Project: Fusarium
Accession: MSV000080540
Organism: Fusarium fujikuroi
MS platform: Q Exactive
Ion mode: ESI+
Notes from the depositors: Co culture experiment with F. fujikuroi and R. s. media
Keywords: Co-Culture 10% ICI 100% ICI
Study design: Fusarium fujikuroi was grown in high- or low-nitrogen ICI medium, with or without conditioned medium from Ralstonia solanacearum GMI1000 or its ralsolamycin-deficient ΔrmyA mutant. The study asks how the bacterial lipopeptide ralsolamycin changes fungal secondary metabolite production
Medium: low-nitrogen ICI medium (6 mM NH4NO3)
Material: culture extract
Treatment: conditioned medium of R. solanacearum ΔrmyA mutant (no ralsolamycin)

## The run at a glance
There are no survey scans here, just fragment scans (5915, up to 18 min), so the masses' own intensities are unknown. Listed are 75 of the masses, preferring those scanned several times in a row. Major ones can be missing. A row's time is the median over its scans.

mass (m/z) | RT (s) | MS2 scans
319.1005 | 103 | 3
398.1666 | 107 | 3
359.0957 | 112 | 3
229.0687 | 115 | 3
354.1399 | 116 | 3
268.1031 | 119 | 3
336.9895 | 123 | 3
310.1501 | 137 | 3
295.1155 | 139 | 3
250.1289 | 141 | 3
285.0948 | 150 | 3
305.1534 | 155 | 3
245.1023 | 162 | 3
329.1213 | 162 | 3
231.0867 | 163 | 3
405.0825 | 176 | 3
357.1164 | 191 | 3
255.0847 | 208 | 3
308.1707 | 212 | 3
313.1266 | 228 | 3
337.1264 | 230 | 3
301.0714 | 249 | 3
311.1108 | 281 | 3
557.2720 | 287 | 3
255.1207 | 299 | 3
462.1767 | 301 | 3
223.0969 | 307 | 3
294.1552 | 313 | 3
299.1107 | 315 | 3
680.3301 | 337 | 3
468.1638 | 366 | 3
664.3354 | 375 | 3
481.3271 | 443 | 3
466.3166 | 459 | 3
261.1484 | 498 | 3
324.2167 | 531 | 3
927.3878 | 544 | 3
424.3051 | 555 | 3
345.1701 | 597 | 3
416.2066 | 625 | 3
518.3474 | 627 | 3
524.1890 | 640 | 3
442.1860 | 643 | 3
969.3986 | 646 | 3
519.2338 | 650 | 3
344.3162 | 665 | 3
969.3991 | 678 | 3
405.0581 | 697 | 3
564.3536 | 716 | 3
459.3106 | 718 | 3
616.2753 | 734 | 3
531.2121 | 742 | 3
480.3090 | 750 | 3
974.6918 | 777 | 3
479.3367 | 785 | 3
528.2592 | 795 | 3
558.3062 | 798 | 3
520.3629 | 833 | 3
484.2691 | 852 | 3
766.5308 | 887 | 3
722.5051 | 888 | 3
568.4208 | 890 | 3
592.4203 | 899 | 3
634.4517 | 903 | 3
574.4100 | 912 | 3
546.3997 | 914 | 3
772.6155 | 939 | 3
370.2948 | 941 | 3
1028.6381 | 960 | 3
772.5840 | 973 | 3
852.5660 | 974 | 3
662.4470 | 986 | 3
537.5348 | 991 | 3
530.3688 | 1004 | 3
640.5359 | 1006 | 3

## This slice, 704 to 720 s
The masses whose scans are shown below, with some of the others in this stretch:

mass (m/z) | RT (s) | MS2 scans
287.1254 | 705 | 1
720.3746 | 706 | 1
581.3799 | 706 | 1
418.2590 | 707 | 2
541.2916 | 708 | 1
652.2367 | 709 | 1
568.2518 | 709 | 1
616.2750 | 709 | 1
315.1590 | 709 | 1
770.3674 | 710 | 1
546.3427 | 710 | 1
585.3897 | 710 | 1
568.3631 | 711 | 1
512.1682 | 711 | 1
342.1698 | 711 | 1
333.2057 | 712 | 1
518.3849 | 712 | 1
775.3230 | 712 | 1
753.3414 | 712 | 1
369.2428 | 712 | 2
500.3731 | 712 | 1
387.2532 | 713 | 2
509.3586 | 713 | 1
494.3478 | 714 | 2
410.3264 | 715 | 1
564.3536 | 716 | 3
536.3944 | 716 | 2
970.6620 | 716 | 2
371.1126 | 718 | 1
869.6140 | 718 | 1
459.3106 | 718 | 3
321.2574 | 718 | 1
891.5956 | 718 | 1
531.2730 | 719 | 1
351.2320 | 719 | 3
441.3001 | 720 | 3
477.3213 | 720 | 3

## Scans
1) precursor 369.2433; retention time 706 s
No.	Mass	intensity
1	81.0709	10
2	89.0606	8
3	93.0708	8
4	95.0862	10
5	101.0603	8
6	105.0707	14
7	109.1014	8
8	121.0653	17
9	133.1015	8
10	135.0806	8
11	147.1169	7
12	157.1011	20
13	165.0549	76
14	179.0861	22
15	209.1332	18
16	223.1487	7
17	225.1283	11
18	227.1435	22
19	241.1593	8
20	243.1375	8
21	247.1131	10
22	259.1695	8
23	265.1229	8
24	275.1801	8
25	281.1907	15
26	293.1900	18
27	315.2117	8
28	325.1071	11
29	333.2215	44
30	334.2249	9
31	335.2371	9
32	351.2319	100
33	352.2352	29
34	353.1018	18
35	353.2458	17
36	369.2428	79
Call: Composition C24H33O3+; not identified further. Confidence 1.00.
Fragment ions: m/z 81.0709 C6H9+; m/z 93.0708 C7H9+; m/z 95.0862 C7H11+; m/z 101.0603 C5H9O2+; m/z 105.0707 C8H9+; m/z 109.1014 C8H13+; m/z 121.0653 C8H9O+; m/z 133.1015 C10H13+; m/z 135.0806 C9H11O+; m/z 147.1169 C11H15+; m/z 157.1011 C12H13+; m/z 165.0549 C9H9O3+; m/z 179.0861 C14H11+; m/z 209.1332 C16H17+; m/z 223.1487 C17H19+; m/z 225.1283 C16H17O+; m/z 227.1435 C16H19O+; m/z 241.1593 C17H21O+; m/z 259.1695 C17H23O2+; m/z 275.1801 C21H23+; m/z 281.1907 C20H25O+; m/z 293.1900 C21H25O+; m/z 315.2117 C24H27+; m/z 333.2215 C24H29O+; m/z 351.2319 C24H31O2+; m/z 369.2428 C24H33O3+ (precursor)

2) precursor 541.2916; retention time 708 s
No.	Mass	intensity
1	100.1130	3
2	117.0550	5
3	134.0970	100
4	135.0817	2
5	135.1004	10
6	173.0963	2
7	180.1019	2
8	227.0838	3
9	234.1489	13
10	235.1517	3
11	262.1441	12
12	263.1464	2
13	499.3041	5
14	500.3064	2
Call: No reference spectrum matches. No confident formula. By mass alone: 134.0970 C9H12N+, 117.0550 C5H9O3+.

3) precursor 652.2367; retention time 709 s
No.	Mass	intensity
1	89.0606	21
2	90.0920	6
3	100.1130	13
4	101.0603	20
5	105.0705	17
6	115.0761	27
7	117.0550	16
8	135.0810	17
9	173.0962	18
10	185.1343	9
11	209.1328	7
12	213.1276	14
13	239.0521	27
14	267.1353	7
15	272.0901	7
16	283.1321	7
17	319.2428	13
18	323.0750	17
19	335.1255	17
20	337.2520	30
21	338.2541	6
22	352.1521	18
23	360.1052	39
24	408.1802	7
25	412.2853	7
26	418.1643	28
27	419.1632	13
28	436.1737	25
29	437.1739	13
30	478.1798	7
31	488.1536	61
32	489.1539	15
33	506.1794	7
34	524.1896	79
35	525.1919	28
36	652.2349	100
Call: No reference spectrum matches. No confident formula. By mass alone: 135.0810 C9H11O+, 117.0550 C5H9O3+, 115.0761 C6H11O2+, 105.0705 C8H9+, 101.0603 C5H9O2+, 100.1130 C6H14N+, 90.0920 C4H12NO+, 89.0606 C4H9O2+. Often a marker: 89.0606 (polyethylene glycol unit); isomers are possible.

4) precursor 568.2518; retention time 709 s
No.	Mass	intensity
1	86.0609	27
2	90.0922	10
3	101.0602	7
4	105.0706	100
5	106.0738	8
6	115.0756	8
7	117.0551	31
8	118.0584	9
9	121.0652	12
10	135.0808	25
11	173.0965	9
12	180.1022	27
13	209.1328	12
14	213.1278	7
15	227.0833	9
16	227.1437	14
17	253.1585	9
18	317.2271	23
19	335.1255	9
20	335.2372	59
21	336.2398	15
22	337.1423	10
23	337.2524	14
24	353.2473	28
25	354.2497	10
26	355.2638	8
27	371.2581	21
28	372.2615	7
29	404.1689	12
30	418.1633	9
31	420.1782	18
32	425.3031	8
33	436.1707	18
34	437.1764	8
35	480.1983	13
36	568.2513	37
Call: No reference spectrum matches. Tentative formulas, best first: C29H39NNaO9+ 0.09. By mass alone: 135.0808 C9H11O+, 121.0652 C8H9O+, 117.0551 C5H9O3+, 115.0756 C6H11O2+, 105.0706 C8H9+, 101.0602 C5H9O2+, 90.0922 C4H12NO+, 86.0609 C4H8NO+.

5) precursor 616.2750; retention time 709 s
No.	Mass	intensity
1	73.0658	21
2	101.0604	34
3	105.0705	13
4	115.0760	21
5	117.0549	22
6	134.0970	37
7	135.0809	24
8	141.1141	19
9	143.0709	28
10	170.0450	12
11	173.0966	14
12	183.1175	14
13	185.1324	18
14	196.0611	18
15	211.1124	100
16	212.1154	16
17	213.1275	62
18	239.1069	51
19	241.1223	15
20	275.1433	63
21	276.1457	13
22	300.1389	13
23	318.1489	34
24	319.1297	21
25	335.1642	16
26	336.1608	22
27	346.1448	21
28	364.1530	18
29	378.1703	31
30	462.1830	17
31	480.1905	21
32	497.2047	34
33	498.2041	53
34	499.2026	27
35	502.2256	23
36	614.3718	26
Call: C32H42NO11+; most likely C32H41NO11 as [M+H]+. No structure assigned. Confidence 0.79.
Fragment ions: m/z 73.0658 C4H9O+; m/z 101.0604 C5H9O2+; m/z 105.0705 C8H9+; m/z 115.0760 C6H11O2+; m/z 117.0549 C5H9O3+; m/z 134.0970 C9H12N+; m/z 135.0809 C9H11O+; m/z 143.0709 C7H11O3+; m/z 170.0450 C7H8NO4+; m/z 173.0966 C12H13O+; m/z 183.1175 C14H15+; m/z 185.1324 C14H17+; m/z 196.0611 C9H10NO4+; m/z 211.1124 C15H15O+; m/z 213.1275 C15H17O+; m/z 239.1069 C16H15O2+; m/z 241.1223 C16H17O2+; m/z 275.1433 C20H19O+; m/z 300.1389 C21H18NO+; m/z 318.1489 C21H20NO2+; m/z 335.1642 C22H23O3+; m/z 336.1608 C21H22NO3+; m/z 346.1448 C22H20NO3+; m/z 364.1530 C19H24O7+•; m/z 378.1703 C23H24NO4+; m/z 497.2047 C24H33O11+; m/z 498.2041 C31H30O6+•; m/z 499.2026 C30H29NO6+•; m/z 502.2256 C30H32NO6+

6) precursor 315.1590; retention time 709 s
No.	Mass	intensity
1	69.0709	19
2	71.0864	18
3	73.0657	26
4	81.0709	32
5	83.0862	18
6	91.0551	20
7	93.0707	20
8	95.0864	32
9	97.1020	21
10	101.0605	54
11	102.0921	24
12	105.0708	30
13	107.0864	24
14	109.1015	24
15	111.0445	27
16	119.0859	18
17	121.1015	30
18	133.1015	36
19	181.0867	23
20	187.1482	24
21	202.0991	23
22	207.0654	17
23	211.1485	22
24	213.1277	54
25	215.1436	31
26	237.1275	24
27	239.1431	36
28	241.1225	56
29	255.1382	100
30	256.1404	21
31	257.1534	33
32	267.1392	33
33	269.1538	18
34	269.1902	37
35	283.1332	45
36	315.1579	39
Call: Composition C19H23O4+; not identified further. Confidence 0.98.
Fragment ions: m/z 69.0709 C5H9+; m/z 71.0864 C5H11+; m/z 73.0657 C4H9O+; m/z 81.0709 C6H9+; m/z 83.0862 C6H11+; m/z 91.0551 C7H7+; m/z 93.0707 C7H9+; m/z 95.0864 C7H11+; m/z 97.1020 C7H13+; m/z 101.0605 C5H9O2+; m/z 105.0708 C8H9+; m/z 107.0864 C8H11+; m/z 109.1015 C8H13+; m/z 111.0445 C6H7O2+; m/z 119.0859 C9H11+; m/z 121.1015 C9H13+; m/z 133.1015 C10H13+; m/z 181.0867 C10H13O3+; m/z 187.1482 C14H19+; m/z 202.0991 C13H14O2+•; m/z 207.0654 C11H11O4+; m/z 211.1485 C16H19+; m/z 213.1277 C15H17O+; m/z 215.1436 C15H19O+; m/z 237.1275 C17H17O+; m/z 239.1431 C17H19O+; m/z 241.1225 C16H17O2+; m/z 255.1382 C17H19O2+; m/z 257.1534 C17H21O2+; m/z 267.1392 C18H19O2+; m/z 269.1538 C18H21O2+; m/z 283.1332 C18H19O3+; m/z 315.1579 C19H23O4+ (precursor)

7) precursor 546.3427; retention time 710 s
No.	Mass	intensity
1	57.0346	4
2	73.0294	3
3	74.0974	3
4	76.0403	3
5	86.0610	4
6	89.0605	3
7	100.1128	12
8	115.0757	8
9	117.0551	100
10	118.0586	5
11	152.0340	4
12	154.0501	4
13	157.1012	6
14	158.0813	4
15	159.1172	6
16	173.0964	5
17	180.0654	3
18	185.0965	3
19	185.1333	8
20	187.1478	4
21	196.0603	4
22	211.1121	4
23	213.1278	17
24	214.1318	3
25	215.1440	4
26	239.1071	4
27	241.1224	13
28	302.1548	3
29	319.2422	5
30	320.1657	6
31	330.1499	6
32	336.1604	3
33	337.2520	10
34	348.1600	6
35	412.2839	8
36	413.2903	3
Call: C31H48NO7+; most likely C31H49NO8 as [M+H-H2O]+. No structure assigned. A better scan would help confirm this. Confidence 0.71.
Fragment ions: m/z 100.1128 C6H14N+; m/z 115.0757 C6H11O2+; m/z 117.0551 C5H9O3+; m/z 154.0501 C7H8NO3+; m/z 157.1012 C12H13+; m/z 159.1172 C12H15+; m/z 173.0964 C12H13O+; m/z 185.1333 C14H17+; m/z 213.1278 C15H17O+; m/z 239.1071 C16H15O2+; m/z 241.1224 C16H17O2+; m/z 319.2422 C24H31+

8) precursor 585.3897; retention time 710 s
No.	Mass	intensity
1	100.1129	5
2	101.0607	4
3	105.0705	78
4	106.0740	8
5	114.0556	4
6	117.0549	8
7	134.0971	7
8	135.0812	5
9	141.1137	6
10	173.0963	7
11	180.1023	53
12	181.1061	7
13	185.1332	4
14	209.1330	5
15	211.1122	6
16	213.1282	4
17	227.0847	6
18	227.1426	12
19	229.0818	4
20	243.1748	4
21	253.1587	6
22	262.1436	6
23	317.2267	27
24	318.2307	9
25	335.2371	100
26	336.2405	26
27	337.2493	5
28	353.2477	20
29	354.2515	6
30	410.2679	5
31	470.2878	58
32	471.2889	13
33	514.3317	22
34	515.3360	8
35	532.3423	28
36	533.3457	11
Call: Best ion formula, uncertain: C34H53N2O6+. Confidence 0.53.
Fragment ions: m/z 100.1129 C6H14N+; m/z 105.0705 C8H9+; m/z 114.0556 C5H8NO2+; m/z 117.0549 C5H9O3+; m/z 134.0971 C9H12N+; m/z 135.0812 C9H11O+; m/z 173.0963 C12H13O+; m/z 180.1023 C10H14NO2+; m/z 209.1330 C16H17+; m/z 211.1122 C15H15O+; m/z 213.1282 C15H17O+; m/z 253.1587 C18H21O+; m/z 317.2267 C24H29+; m/z 335.2371 C24H31O+; m/z 337.2493 C19H33N2O3+; m/z 353.2477 C24H33O2+; m/z 514.3317 C34H44NO3+; m/z 532.3423 C34H46NO4+

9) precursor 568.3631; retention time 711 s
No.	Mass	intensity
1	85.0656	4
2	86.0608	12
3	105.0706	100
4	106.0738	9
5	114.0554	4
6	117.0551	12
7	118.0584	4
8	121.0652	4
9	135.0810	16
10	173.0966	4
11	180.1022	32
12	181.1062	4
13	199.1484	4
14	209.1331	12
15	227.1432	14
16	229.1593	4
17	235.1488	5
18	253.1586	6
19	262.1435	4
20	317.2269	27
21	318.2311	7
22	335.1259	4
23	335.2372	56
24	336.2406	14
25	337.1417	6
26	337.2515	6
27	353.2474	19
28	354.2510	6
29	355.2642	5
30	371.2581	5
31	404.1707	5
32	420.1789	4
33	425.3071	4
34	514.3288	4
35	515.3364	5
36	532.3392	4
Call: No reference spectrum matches. No confident formula. By mass alone: 135.0810 C9H11O+, 117.0551 C5H9O3+, 105.0706 C8H9+, 86.0608 C4H8NO+.

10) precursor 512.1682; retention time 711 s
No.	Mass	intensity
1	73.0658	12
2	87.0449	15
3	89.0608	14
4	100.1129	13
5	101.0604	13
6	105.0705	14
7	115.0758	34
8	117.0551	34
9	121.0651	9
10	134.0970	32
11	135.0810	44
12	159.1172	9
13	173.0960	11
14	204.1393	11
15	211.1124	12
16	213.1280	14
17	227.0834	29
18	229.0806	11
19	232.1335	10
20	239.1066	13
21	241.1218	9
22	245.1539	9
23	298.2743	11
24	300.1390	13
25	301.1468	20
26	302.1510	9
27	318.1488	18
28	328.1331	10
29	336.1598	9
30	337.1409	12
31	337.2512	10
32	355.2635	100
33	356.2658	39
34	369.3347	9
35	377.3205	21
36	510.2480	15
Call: C25H31KNO8+; most likely C25H31NO8 as [M+K]+. No structure assigned. Another ion of the same compound would help confirm this. Confidence 0.72.
Fragment ions: m/z 73.0658 C4H9O+; m/z 87.0449 C4H7O2+; m/z 89.0608 C4H9O2+; m/z 100.1129 C6H14N+; m/z 101.0604 C5H9O2+; m/z 105.0705 C8H9+; m/z 115.0758 C6H11O2+; m/z 117.0551 C5H9O3+; m/z 121.0651 C8H9O+; m/z 134.0970 C9H12N+; m/z 135.0810 C9H11O+; m/z 159.1172 C12H15+; m/z 173.0960 C12H13O+; m/z 204.1393 C13H18NO+; m/z 211.1124 C15H15O+; m/z 213.1280 C15H17O+; m/z 227.0834 C13H16KO+; m/z 232.1335 C14H18NO2+; m/z 239.1066 C16H15O2+; m/z 241.1218 C11H22KO3+; m/z 245.1539 C16H21O2+; m/z 337.1409 C16H26KO5+

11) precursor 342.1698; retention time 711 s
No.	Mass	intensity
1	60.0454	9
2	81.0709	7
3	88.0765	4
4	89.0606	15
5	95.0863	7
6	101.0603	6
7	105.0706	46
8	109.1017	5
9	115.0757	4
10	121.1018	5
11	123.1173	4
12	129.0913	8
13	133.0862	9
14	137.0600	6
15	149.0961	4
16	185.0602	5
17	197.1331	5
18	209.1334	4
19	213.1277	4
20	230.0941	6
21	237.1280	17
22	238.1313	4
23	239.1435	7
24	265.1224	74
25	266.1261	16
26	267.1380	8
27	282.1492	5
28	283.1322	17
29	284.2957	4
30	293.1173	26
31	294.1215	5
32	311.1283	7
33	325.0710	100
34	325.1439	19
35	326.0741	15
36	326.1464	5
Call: C20H24NO4+; most likely C20H20O4 as [M+NH4]+. No structure assigned. Confidence 0.82.
Fragment ions: m/z 81.0709 C6H9+; m/z 95.0863 C7H11+; m/z 101.0603 C5H9O2+; m/z 105.0706 C8H9+; m/z 109.1017 C8H13+; m/z 115.0757 C6H11O2+; m/z 121.1018 C9H13+; m/z 123.1173 C9H15+; m/z 129.0913 C7H13O2+; m/z 137.0600 C8H9O2+; m/z 185.0602 C12H9O2+; m/z 197.1331 C15H17+; m/z 209.1334 C16H17+; m/z 237.1280 C17H17O+; m/z 239.1435 C17H19O+; m/z 265.1224 C18H17O2+; m/z 267.1380 C18H19O2+; m/z 282.1492 C18H20NO2+; m/z 293.1173 C19H17O3+; m/z 311.1283 C19H19O4+; m/z 325.1439 C20H21O4+

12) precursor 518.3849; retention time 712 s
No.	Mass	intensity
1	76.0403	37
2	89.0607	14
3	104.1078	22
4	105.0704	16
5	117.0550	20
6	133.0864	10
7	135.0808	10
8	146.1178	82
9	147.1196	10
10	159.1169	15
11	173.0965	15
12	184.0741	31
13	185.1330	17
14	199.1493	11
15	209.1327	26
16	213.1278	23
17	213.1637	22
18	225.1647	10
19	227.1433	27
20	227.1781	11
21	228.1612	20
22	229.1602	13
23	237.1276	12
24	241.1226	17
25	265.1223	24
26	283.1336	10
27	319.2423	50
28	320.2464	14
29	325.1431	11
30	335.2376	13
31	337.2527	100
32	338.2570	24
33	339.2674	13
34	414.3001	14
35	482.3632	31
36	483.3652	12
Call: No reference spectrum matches. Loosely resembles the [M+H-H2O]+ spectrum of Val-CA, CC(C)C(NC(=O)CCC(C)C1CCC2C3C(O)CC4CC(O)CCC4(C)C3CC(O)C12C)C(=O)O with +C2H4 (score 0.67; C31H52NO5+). No confident formula. By mass alone: 159.1169 C12H15+, 135.0808 C9H11O+, 133.0864 C6H13O3+, 117.0550 C5H9O3+, 105.0704 C8H9+, 104.1078 C5H14NO+, 89.0607 C4H9O2+, 76.0403 C2H6NO2+. Often a marker: 104.1078 (choline); isomers are possible.

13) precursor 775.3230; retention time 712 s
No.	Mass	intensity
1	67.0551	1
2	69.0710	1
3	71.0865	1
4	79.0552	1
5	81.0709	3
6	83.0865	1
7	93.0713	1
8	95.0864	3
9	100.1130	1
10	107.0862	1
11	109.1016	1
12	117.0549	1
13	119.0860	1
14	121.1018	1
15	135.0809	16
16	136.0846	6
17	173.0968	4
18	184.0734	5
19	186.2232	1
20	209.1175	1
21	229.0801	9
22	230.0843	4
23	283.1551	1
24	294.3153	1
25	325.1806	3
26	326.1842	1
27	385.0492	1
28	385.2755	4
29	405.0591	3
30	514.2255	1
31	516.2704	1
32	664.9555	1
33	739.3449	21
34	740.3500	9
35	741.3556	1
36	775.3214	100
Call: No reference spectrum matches. No confident formula. By mass alone: 135.0809 C9H11O+, 117.0549 C5H9O3+, 107.0862 C8H11+, 100.1130 C6H14N+, 95.0864 C7H11+, 79.0552 C6H7+, 67.0551 C5H7+.

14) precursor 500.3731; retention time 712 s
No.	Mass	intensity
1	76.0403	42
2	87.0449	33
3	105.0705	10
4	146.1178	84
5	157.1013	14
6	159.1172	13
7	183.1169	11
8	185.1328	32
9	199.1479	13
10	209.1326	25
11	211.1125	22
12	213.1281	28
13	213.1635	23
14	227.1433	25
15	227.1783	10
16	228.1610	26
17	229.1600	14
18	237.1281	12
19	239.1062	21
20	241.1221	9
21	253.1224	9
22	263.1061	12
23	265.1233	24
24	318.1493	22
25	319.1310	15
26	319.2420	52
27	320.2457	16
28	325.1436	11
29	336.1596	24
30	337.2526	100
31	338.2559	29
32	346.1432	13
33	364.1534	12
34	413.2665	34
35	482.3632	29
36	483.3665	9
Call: [M+H-2H2O]+ of C31H53NO6; a weak lead is CCCCCC(NC(=O)CCC(C)C1CCC2C3C(O)CC4CC(O)CCC4(C)C3CC(O)C12C)C(=O)O or something close to it. Confidence 0.50.
Fragment ions: m/z 76.0403 C2H6NO2+; m/z 87.0449 C4H7O2+; m/z 105.0705 C8H9+; m/z 146.1178 C7H16NO2+; m/z 157.1013 C12H13+; m/z 159.1172 C12H15+; m/z 183.1169 C14H15+; m/z 185.1328 C14H17+; m/z 199.1479 C15H19+; m/z 209.1326 C16H17+; m/z 211.1125 C15H15O+; m/z 213.1281 C15H17O+; m/z 227.1433 C16H19O+; m/z 228.1610 C12H22NO3+; m/z 229.1600 C16H21O+; m/z 237.1281 C17H17O+; m/z 253.1224 C17H17O2+; m/z 265.1233 C18H17O2+; m/z 337.2526 C24H33O+; m/z 482.3632 C31H48NO3+

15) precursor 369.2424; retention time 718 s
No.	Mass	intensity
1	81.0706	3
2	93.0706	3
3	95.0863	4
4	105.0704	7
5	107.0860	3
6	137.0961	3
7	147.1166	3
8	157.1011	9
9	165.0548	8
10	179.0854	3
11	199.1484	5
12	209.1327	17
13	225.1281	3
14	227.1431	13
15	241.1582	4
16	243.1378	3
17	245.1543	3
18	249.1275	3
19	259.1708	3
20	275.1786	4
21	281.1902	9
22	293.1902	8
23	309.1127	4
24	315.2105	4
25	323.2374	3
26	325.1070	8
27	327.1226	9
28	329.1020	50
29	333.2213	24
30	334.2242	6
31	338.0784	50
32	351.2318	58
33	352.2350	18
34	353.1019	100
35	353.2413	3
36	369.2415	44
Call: Best ion formula, uncertain: C24H33O3+. Some main peaks are unassigned, so the spectrum may be mixed.

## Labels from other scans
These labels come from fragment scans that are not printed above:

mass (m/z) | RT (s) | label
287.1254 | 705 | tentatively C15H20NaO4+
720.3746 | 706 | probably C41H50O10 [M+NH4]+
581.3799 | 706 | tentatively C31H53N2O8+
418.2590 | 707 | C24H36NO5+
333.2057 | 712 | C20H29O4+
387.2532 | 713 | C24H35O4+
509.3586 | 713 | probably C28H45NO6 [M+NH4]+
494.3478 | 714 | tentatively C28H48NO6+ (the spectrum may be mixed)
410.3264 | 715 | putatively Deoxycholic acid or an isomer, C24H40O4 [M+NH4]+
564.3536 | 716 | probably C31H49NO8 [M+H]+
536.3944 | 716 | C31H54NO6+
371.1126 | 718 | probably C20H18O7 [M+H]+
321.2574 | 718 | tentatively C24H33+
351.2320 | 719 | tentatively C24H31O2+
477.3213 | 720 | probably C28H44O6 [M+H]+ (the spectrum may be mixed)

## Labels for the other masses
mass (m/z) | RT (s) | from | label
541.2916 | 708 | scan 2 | unlabelled
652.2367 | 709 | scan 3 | unlabelled
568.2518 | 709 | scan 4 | unlabelled
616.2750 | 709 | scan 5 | probably C32H41NO11 [M+H]+
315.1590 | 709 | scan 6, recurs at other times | C19H23O4+ (perhaps background, or a peak's tail)
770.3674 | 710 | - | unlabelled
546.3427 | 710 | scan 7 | probably C31H49NO8 [M+H-H2O]+
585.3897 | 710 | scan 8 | tentatively C34H53N2O6+
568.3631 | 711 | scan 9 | unlabelled
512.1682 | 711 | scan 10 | probably C25H31NO8 [M+K]+
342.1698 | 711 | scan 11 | probably C20H20O4 [M+NH4]+
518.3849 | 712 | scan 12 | unlabelled
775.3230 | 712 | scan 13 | unlabelled
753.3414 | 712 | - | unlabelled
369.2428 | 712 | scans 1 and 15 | C24H33O3+
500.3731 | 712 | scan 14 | tentatively CCCCCC(NC(=O)CCC(C)C1CCC2C3C(O)CC4CC(O)CCC4(C)C3CC(O)C12C)C(=O)O or an isomer, C31H53NO6 [M+H-2H2O]+
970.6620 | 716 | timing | probably [2M+NH4]+ of the molecule that gives 477.3213 (C28H44O6)
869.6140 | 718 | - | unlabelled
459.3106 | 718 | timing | probably [M+H-H2O]+ of the molecule that gives 477.3213 (C28H44O6)
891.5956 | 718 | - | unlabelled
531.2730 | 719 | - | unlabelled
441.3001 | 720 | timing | probably [M+H-2H2O]+ of the molecule that gives 477.3213 (C28H44O6)

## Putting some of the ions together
- At 720 s, 4 masses probably come from one molecule, C28H44O6: 477.3213 [M+H]+, 459.3106 [M+H-H2O]+, 441.3001 [M+H-2H2O]+ and 970.6620 [2M+NH4]+.